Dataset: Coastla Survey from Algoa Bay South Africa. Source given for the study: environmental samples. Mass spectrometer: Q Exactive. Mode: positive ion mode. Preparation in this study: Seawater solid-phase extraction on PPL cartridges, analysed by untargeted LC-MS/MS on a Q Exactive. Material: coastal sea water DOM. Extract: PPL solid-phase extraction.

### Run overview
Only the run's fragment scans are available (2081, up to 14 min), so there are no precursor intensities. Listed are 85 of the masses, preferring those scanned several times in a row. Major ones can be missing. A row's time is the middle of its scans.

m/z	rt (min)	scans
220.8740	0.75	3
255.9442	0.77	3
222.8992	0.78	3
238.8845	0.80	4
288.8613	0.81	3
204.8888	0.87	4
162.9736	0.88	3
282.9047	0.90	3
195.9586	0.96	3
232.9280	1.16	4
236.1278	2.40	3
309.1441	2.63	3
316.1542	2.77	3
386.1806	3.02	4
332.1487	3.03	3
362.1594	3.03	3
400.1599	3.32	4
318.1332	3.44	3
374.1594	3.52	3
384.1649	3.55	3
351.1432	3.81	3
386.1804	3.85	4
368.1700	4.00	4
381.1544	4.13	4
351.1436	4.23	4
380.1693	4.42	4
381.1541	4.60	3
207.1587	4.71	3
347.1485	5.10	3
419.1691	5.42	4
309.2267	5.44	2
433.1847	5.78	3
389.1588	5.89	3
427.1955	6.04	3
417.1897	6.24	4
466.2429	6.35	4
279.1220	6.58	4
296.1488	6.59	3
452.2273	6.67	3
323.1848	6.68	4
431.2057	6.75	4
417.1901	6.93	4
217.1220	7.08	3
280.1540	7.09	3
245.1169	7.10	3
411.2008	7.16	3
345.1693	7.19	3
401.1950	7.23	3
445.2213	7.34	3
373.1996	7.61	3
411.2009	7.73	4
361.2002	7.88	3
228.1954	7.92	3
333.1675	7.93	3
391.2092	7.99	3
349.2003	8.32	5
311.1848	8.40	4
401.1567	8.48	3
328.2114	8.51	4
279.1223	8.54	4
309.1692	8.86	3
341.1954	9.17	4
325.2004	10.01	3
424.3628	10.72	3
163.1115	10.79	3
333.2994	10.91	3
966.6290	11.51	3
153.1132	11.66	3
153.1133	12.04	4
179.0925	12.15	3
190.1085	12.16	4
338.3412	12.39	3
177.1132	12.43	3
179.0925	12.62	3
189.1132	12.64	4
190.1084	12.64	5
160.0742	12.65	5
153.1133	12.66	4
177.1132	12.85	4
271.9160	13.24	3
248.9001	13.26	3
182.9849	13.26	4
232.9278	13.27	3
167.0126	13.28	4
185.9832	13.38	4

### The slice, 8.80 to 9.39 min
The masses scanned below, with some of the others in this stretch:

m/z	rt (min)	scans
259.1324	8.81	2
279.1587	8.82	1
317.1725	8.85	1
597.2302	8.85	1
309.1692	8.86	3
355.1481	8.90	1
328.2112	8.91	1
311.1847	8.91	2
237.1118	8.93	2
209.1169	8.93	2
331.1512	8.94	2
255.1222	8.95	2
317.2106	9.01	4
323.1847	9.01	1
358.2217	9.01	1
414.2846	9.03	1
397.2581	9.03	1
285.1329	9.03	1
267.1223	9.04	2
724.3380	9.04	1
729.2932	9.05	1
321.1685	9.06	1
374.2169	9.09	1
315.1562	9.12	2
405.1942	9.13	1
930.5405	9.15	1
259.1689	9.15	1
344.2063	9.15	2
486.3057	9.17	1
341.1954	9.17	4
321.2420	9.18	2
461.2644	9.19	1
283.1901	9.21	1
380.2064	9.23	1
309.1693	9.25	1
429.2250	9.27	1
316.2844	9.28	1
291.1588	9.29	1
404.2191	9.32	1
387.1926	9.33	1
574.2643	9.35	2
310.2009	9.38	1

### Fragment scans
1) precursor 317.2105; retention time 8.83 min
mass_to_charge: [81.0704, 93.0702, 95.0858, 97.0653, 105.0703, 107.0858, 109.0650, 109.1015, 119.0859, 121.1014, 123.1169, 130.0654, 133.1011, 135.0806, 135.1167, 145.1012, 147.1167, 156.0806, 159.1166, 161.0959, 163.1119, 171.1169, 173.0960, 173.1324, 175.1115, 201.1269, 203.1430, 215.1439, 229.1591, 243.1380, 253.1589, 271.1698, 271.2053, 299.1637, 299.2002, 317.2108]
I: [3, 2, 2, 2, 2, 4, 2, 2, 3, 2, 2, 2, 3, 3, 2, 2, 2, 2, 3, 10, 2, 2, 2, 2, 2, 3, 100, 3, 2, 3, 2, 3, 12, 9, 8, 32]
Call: Ion formula C20H29O3+; adduct and structure open. (p = 1.00).
Fragment ions: 317.2108 C20H29O3+ (precursor); 271.2053 C19H27O+; 203.1430 C14H19O+; 161.0959 C11H13O+

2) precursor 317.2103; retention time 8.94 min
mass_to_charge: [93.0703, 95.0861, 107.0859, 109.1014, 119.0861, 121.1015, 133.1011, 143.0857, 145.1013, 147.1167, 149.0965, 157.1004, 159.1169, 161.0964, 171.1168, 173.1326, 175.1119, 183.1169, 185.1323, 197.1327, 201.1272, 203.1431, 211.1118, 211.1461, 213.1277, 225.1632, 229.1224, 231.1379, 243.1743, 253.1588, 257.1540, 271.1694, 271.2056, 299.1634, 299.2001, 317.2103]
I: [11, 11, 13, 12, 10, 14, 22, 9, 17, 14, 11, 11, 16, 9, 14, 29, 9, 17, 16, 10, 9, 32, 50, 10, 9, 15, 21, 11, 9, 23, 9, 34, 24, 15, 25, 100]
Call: Ion formula C20H29O3+; adduct and structure open. (p = 1.00).
Fragment ions: 317.2103 C20H29O3+ (precursor); 271.2056 C19H27O+; 271.1694 C18H23O2+; 257.1540 C17H21O2+; 253.1588 C18H21O+; 243.1743 C17H23O+; 231.1379 C15H19O2+; 229.1224 C15H17O2+; 213.1277 C15H17O+; 203.1431 C14H19O+; 201.1272 C14H17O+; 197.1327 C15H17+; 185.1323 C14H17+; 183.1169 C14H15+; 175.1119 C12H15O+; 173.1326 C13H17+; 171.1168 C13H15+; 161.0964 C11H13O+; 159.1169 C12H15+; 149.0965 C10H13O+; 147.1167 C11H15+; 145.1013 C11H13+; 143.0857 C11H11+; 133.1011 C10H13+; 121.1015 C9H13+; 119.0861 C9H11+; 109.1014 C8H13+; 107.0859 C8H11+; 95.0861 C7H11+; 93.0703 C7H9+

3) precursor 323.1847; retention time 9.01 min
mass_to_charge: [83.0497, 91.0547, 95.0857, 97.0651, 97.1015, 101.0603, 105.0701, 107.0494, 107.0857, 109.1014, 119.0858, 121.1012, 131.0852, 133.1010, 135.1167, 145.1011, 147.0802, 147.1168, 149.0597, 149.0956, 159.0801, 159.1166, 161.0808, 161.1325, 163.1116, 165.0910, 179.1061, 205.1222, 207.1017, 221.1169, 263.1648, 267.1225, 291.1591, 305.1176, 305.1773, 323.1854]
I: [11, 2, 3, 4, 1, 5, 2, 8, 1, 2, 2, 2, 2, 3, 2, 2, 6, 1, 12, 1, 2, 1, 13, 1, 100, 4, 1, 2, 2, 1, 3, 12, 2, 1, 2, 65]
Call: Tentative composition C18H27O5+. (p = 0.60).
Fragment ions: 323.1854 C18H27O5+ (precursor); 267.1225 C14H19O5+; 163.1116 C11H15O+; 161.0808 C7H13O4+; 149.0597 C9H9O2+; 147.0802 C10H11O+; 107.0494 C7H7O+; 101.0603 C5H9O2+; 97.0651 C6H9O+; 83.0497 C5H7O+

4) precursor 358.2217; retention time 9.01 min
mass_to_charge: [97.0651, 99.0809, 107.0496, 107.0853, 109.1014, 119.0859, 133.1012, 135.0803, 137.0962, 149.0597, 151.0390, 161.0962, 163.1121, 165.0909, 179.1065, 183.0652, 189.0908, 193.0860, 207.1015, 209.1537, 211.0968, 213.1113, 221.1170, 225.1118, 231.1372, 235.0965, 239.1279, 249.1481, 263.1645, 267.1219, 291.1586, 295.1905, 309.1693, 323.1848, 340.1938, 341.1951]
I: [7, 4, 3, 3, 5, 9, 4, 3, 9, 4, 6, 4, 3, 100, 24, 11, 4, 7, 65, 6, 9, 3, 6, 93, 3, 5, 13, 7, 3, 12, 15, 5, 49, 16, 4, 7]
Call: Ion C18H32NO6+, likely [M+NH4]+ of C18H28O6; structure open. (p = 0.99).
Fragment ions: 295.1905 C17H27O4+; 249.1481 C15H21O3+; 239.1279 C13H19O4+; 225.1118 C12H17O4+; 211.0968 C11H15O4+; 209.1537 C13H21O2+; 193.0860 C11H13O3+; 189.0908 C12H13O2+; 183.0652 C9H11O4+; 179.1065 C11H15O2+; 165.0909 C10H13O2+; 161.0962 C11H13O+; 151.0390 C8H7O3+; 137.0962 C9H13O+; 119.0859 C9H11+; 109.1014 C8H13+; 97.0651 C6H9O+

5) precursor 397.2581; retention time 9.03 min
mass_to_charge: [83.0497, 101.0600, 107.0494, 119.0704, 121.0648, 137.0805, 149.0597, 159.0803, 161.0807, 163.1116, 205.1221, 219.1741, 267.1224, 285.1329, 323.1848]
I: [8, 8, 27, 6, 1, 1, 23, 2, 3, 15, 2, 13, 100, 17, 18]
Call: [M+H]+ of C22H36O6, probably CC(C)(C)c1cc(CCC(=O)OCC(CO)(CO)CO)cc(C(C)(C)C)c1O. (p = 0.71). Class: Fatty Acyls.
Ranked candidates for C22H36O6 [M+H]+: CC(C)(C)c1cc(CCC(=O)OCC(CO)(CO)CO)cc(C(C)(C)C)c1O: 71%; CC(C)(C)c1cc(CCC(=O)C(O)C(CO)(CO)CO)cc(C(C)(C)C)c1O: 3%; something else: 26%
Fragment ions: 285.1329 C14H21O6+; 267.1224 C14H19O5+; 219.1741 C15H23O+ from *Cc1cc(C(C)(C)C)c(O)c(C(C)(C)C)c1; 163.1116 C11H15O+; 149.0597 C9H9O2+; 119.0704 C5H11O3+ from *CC(CO)(CO)CO; 107.0494 C7H7O+ hydroxybenzyl; 101.0600 C5H9O2+; 83.0497 C5H7O+

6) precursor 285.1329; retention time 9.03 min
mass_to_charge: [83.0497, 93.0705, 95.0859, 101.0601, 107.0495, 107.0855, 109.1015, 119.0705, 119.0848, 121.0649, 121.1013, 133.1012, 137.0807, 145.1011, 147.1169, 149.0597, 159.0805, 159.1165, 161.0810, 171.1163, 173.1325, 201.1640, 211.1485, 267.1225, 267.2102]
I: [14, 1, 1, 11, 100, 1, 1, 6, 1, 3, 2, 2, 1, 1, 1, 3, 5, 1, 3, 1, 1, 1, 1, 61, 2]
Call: Ion formula C14H21O6+; adduct and structure open. (p = 1.00). Class: Fatty Acyls.
Fragment ions: 267.1225 C14H19O5+; 159.0805 C11H11O+; 119.0705 C5H11O3+; 107.0495 C7H7O+; 101.0601 C5H9O2+; 83.0497 C5H7O+

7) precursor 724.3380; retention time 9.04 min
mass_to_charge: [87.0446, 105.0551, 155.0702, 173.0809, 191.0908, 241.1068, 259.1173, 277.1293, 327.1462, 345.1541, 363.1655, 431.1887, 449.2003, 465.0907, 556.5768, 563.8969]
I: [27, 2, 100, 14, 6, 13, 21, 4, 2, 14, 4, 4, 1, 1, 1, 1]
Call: Ion C32H54NO17+, likely [M+NH4]+ of C32H50O17; structure open. (p = 1.00). Class: Carboxylic acids and derivatives.
Ranked candidates for C32H50O17 [M+NH4]+: CC(O)CC(=O)OC(C)CC(=O)OC(C)CC(=O)OC(C)CC(=O)OC(C)CC(=O)OC(C)CC(=O)OC(C)CC(=O)OC(C)CC(=O)O (in silico): 24%; something else: 76%
Fragment ions: 345.1541 C16H25O8+; 277.1293 C12H21O7+; 259.1173 C12H19O6+; 241.1068 C12H17O5+; 191.0908 C8H15O5+; 173.0809 C8H13O4+; 155.0702 C8H11O3+; 87.0446 C4H7O2+

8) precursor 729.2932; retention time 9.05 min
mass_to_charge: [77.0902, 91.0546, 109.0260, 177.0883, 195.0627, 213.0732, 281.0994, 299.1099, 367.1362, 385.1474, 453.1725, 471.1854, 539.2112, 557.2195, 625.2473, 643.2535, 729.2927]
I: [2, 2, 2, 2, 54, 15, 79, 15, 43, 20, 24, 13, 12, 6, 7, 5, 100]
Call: Comes out with scan 7, and the two masses fit one molecule, C32H50O17, as [M+NH4]+ there and [M+Na]+ here. The ion is then C32H50NaO17+.
Ranked candidates for C32H50O17 [M+Na]+: CC(O)CC(=O)OC(C)CC(=O)OC(C)CC(=O)OC(C)CC(=O)OC(C)CC(=O)OC(C)CC(=O)OC(C)CC(=O)OC(C)CC(=O)O (in silico): 23%; something else: 77%
Fragment ions: 729.2927 C32H50NaO17+ (precursor); 625.2473 C28H42NaO14+; 539.2112 C24H36NaO12+; 471.1854 C20H32NaO11+; 385.1474 C16H26NaO9+; 367.1362 C16H24NaO8+; 299.1099 C12H20NaO7+; 281.0994 C12H18NaO6+; 213.0732 C8H14NaO5+; 195.0627 C8H12NaO4+

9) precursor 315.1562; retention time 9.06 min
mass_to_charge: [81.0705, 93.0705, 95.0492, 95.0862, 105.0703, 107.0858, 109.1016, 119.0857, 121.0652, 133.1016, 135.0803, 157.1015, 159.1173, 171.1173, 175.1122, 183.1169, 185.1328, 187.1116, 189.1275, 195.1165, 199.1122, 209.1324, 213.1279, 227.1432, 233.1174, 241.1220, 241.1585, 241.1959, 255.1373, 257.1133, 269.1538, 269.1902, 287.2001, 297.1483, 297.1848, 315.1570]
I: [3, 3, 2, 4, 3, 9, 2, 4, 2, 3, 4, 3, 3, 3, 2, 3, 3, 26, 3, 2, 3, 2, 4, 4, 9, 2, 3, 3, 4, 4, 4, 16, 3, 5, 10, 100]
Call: Tentative composition C17H24NaO4+. (p = 0.83).
Ranked candidates for C17H24O4 [M+Na]+: Trichodermin, CC(=O)OC1CC2OC3C=C(C)CCC3(C)C1(C)C21CO1: 29%; something else: 71%
Fragment ions: 315.1570 C17H24NaO4+ (precursor); 241.1585 C17H21O+; 241.1220 C16H17O2+; 233.1174 C14H17O3+; 227.1432 C16H19O+; 213.1279 C15H17O+; 209.1324 C16H17+; 199.1122 C14H15O+; 195.1165 C15H15+; 189.1275 C13H17O+; 187.1116 C13H15O+; 185.1328 C14H17+; 183.1169 C14H15+; 175.1122 C12H15O+; 171.1173 C13H15+; 159.1173 C12H15+; 157.1015 C12H13+; 133.1016 C10H13+; 121.0652 C8H9O+; 119.0857 C9H11+; 109.1016 C8H13+; 107.0858 C8H11+; 105.0703 C8H9+; 95.0862 C7H11+; 95.0492 C6H7O+; 93.0705 C7H9+; 81.0705 C6H9+

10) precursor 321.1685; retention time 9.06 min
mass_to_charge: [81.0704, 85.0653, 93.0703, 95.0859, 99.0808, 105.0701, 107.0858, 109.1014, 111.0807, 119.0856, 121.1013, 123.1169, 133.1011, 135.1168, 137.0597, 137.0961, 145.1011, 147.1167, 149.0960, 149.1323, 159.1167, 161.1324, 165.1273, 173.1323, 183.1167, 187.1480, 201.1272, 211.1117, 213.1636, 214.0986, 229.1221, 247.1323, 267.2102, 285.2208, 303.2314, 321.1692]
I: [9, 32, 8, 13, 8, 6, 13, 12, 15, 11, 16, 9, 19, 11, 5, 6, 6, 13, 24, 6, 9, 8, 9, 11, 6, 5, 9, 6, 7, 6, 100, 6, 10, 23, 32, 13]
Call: Low-mass fragments fit 173.1323 C13H17+, 165.1273 C11H17O+, 161.1324 C12H17+, 159.1167 C12H15+, 149.1323 C11H17+, 149.0960 C10H13O+, 147.1167 C11H15+, 145.1011 C11H13+, 137.0961 C9H13O+, 135.1168 C10H15+, 133.1011 C10H13+, 123.1169 C9H15+, 121.1013 C9H13+, 119.0856 C9H11+, 111.0807 C7H11O+, 109.1014 C8H13+, 107.0858 C8H11+, 105.0701 C8H9+, 99.0808 C6H11O+, 95.0859 C7H11+, 93.0703 C7H9+, 85.0653 C5H9O+, 81.0704 C6H9+.

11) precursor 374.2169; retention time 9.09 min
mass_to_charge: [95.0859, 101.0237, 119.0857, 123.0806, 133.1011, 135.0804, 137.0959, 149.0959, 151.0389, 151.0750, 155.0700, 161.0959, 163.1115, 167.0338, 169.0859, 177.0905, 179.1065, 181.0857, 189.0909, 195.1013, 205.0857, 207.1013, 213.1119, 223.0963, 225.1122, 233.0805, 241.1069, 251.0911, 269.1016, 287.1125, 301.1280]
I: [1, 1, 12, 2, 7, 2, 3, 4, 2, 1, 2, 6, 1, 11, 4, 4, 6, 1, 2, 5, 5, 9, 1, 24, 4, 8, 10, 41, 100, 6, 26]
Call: Ion C18H32NO7+, likely [M+NH4]+ of C18H28O7; structure open. Much of the strong signal is not assigned to this ion.

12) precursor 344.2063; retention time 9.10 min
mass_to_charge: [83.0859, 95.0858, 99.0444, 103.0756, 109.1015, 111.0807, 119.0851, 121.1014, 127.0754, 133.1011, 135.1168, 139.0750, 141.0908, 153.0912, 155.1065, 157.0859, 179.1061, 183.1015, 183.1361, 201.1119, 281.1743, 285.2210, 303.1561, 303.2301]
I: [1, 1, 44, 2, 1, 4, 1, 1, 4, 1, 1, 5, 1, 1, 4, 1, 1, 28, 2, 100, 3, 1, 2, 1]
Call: Ion formula C17H30NO6+; adduct and structure open. (p = 0.95).
Fragment ions: 201.1119 C10H17O4+; 183.1015 C10H15O3+; 155.1065 C9H15O2+; 139.0750 C8H11O2+; 127.0754 C7H11O2+; 99.0444 C5H7O2+

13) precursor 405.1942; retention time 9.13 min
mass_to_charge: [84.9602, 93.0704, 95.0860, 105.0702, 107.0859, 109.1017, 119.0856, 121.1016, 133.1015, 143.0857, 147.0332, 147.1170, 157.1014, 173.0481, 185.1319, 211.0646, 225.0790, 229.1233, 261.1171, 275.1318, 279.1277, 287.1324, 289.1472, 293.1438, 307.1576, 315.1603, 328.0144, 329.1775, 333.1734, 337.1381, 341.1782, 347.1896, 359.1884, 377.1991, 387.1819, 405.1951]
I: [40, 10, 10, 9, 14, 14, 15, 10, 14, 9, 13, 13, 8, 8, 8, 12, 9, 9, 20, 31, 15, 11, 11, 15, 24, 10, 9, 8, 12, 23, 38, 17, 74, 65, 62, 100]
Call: Low-mass fragments fit 157.1014 C12H13+, 147.1170 C11H15+, 143.0857 C11H11+, 133.1015 C10H13+, 121.1016 C9H13+, 119.0856 C9H11+, 109.1017 C8H13+, 107.0859 C8H11+, 105.0702 C8H9+, 95.0860 C7H11+, 93.0704 C7H9+.

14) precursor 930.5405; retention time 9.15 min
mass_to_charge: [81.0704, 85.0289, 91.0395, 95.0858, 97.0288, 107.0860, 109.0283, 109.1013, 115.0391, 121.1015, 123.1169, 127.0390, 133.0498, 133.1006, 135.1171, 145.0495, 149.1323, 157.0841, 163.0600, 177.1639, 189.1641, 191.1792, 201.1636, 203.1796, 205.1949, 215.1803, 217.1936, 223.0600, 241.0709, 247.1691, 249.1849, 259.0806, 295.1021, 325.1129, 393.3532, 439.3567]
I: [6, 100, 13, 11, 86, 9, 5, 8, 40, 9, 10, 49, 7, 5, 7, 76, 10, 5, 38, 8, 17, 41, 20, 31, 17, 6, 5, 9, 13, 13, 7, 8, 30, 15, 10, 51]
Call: [M+NH4]+ of C47H76O17; a weak lead is CC1(C)CCC2(C(=O)O)CCC3(C)C(=CCC4C5(C)CCC(OC6OC(COC7OCC(O)C(O)C7O)C(O)C(O)C6OC6OC(CO)C(O)C(O)C6O)C(C)(C)C5CCC43C)C2C1 or something close to it. (p = 0.52). Class: Prenol lipids.
Fragment ions: 439.3567 C30H47O2+; 393.3532 C29H45+; 325.1129 C12H21O10+; 295.1021 C11H19O9+; 249.1849 C16H25O2+; 247.1691 C16H23O2+; 241.0709 C11H13O6+; 223.0600 C11H11O5+; 215.1803 C16H23+; 205.1949 C15H25+; 203.1796 C15H23+; 201.1636 C15H21+; 191.1792 C14H23+; 189.1641 C14H21+; 177.1639 C13H21+; 163.0600 C6H11O5+; 149.1323 C11H17+; 145.0495 C6H9O4+; 135.1171 C10H15+; 133.1006 C10H13+; 133.0498 C5H9O4+; 127.0390 C6H7O3+; 123.1169 C9H15+; 121.1015 C9H13+; 115.0391 C5H7O3+; 109.1013 C8H13+; 109.0283 C6H5O2+; 107.0860 C8H11+; 97.0288 C5H5O2+; 95.0858 C7H11+; 91.0395 C3H7O3+; 85.0289 C4H5O2+; 81.0704 C6H9+

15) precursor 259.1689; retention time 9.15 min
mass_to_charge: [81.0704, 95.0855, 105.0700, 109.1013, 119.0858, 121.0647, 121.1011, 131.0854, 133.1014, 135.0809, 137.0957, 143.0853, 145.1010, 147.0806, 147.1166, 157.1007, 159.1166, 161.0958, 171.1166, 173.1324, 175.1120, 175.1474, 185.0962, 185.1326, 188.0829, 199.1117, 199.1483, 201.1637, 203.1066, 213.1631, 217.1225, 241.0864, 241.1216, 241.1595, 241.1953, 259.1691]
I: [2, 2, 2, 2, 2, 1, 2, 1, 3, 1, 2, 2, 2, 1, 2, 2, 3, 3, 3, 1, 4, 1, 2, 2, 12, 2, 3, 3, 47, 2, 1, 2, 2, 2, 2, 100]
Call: Ion formula C17H23O2+; adduct and structure open. (p = 1.00).
Fragment ions: 259.1691 C17H23O2+ (precursor); 203.1066 C13H15O2+; 201.1637 C15H21+; 199.1483 C15H19+; 199.1117 C14H15O+; 188.0829 C12H12O2+•; 185.0962 C13H13O+; 175.1120 C12H15O+; 171.1166 C13H15+; 161.0958 C11H13O+; 159.1166 C12H15+; 157.1007 C12H13+; 147.1166 C11H15+; 145.1010 C11H13+; 133.1014 C10H13+; 119.0858 C9H11+; 109.1013 C8H13+; 105.0700 C8H9+; 95.0855 C7H11+

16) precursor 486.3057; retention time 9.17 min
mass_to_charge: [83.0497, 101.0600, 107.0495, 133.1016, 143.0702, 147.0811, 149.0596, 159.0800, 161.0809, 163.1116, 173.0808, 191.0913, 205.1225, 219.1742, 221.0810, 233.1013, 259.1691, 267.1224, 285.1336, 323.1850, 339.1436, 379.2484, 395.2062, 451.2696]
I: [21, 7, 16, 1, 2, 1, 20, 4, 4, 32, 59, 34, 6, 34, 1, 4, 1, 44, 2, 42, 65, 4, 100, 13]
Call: Ion C25H44NO8+, likely [M+NH4]+ of C25H40O8; structure open. (p = 0.78).
Fragment ions: 451.2696 C25H39O7+; 323.1850 C18H27O5+; 267.1224 C14H19O5+; 219.1742 C15H23O+; 205.1225 C13H17O2+; 191.0913 C8H15O5+; 173.0808 C8H13O4+; 163.1116 C11H15O+; 149.0596 C9H9O2+; 107.0495 C7H7O+; 101.0600 C5H9O2+; 83.0497 C5H7O+

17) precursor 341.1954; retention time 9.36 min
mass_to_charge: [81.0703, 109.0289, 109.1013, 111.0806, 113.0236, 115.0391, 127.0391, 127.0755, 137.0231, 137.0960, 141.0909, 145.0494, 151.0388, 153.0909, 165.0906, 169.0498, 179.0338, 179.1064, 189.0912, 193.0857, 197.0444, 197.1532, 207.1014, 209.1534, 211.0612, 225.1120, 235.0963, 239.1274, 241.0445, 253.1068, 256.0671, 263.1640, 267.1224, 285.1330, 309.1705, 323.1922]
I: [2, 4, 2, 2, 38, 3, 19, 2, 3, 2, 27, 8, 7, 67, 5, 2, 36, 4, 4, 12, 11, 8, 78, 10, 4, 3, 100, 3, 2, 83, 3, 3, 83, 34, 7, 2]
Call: Ion formula C18H29O6+; adduct and structure open. (p = 0.91).
Fragment ions: 309.1705 C17H25O5+; 285.1330 C14H21O6+; 267.1224 C14H19O5+; 253.1068 C13H17O5+; 211.0612 C10H11O5+; 209.1534 C13H21O2+; 207.1014 C12H15O3+; 197.1532 C12H21O2+; 197.0444 C9H9O5+; 193.0857 C11H13O3+; 179.1064 C11H15O2+; 179.0338 C9H7O4+; 165.0906 C10H13O2+; 153.0909 C9H13O2+; 151.0388 C8H7O3+; 145.0494 C6H9O4+; 141.0909 C8H13O2+; 127.0391 C6H7O3+; 113.0236 C5H5O3+

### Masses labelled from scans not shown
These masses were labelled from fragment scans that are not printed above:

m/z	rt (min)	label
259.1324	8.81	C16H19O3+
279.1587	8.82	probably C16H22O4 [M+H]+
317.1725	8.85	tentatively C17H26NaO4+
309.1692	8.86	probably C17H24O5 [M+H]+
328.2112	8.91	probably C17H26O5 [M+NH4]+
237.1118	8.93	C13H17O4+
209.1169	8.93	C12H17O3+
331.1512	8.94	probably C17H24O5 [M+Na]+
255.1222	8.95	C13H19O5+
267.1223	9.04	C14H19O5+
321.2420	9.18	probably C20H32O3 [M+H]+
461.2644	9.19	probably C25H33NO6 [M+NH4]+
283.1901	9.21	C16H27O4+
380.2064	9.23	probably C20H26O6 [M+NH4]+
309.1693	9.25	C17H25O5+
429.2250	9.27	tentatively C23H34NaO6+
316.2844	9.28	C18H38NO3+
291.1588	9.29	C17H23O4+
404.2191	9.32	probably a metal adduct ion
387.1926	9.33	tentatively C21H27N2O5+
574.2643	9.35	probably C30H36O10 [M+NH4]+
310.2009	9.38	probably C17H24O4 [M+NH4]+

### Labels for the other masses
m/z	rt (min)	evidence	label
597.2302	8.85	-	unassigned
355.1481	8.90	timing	probably [M+2Na-H]+ of the molecule that gives 328.2112 (C17H26O5)
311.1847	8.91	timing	probably [M+H]+ of the molecule that gives 328.2112 (C17H26O5)
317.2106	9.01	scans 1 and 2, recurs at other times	C20H29O3+ (perhaps background, or a peak's tail)
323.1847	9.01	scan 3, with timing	probably [M+H-H2O]+ of the molecule that gives 358.2217 (C18H28O6)
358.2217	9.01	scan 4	probably C18H28O6 [M+NH4]+
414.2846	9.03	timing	probably [M+NH4]+ of the molecule that gives 397.2581 (C22H36O6), usually a lab contaminant
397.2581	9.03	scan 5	likely CC(C)(C)c1cc(CCC(=O)OCC(CO)(CO)CO)cc(C(C)(C)C)c1O, C22H36O6 [M+H]+, usually a lab contaminant
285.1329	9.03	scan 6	C14H21O6+
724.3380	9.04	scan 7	probably C32H50O17 [M+NH4]+
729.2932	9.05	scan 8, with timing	probably [M+Na]+ of the molecule that gives 724.3380 (C32H50O17)
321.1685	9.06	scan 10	unassigned
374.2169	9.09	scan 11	probably C18H28O7 [M+NH4]+ (the spectrum may be mixed)
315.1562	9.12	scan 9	tentatively C17H24NaO4+
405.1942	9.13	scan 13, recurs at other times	unassigned (perhaps background, or a peak's tail)
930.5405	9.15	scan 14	tentatively CC1(C)CCC2(C(=O)O)CCC3(C)C(=CCC4C5(C)CCC(OC6OC(COC7OCC(O)C(O)C7O)C(O)C(O)C6OC6OC(CO)C(O)C(O)C6O)C(C)(C)C5CCC43C)C2C1 or an isomer, C47H76O17 [M+NH4]+
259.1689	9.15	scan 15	C17H23O2+
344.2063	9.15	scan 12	C17H30NO6+
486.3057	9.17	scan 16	probably C25H40O8 [M+NH4]+
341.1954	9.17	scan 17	C18H29O6+

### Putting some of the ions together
- At 8.91 min, 3 masses probably come from one molecule, C17H26O5: 328.2112 [M+NH4]+, 311.1847 [M+H]+ and 355.1481 [M+2Na-H]+.
- At 9.01 min, 2 masses probably come from one molecule, C18H28O6: 358.2217 [M+NH4]+ and 323.1847 [M+H-H2O]+.
- At 9.03 min, 2 masses probably come from one molecule, likely CC(C)(C)c1cc(CCC(=O)OCC(CO)(CO)CO)cc(C(C)(C)C)c1O (C22H36O6), usually a lab contaminant: 397.2581 [M+H]+ and 414.2846 [M+NH4]+.
- At 9.04 min, 2 masses probably come from one molecule, C32H50O17: 724.3380 [M+NH4]+ and 729.2932 [M+Na]+.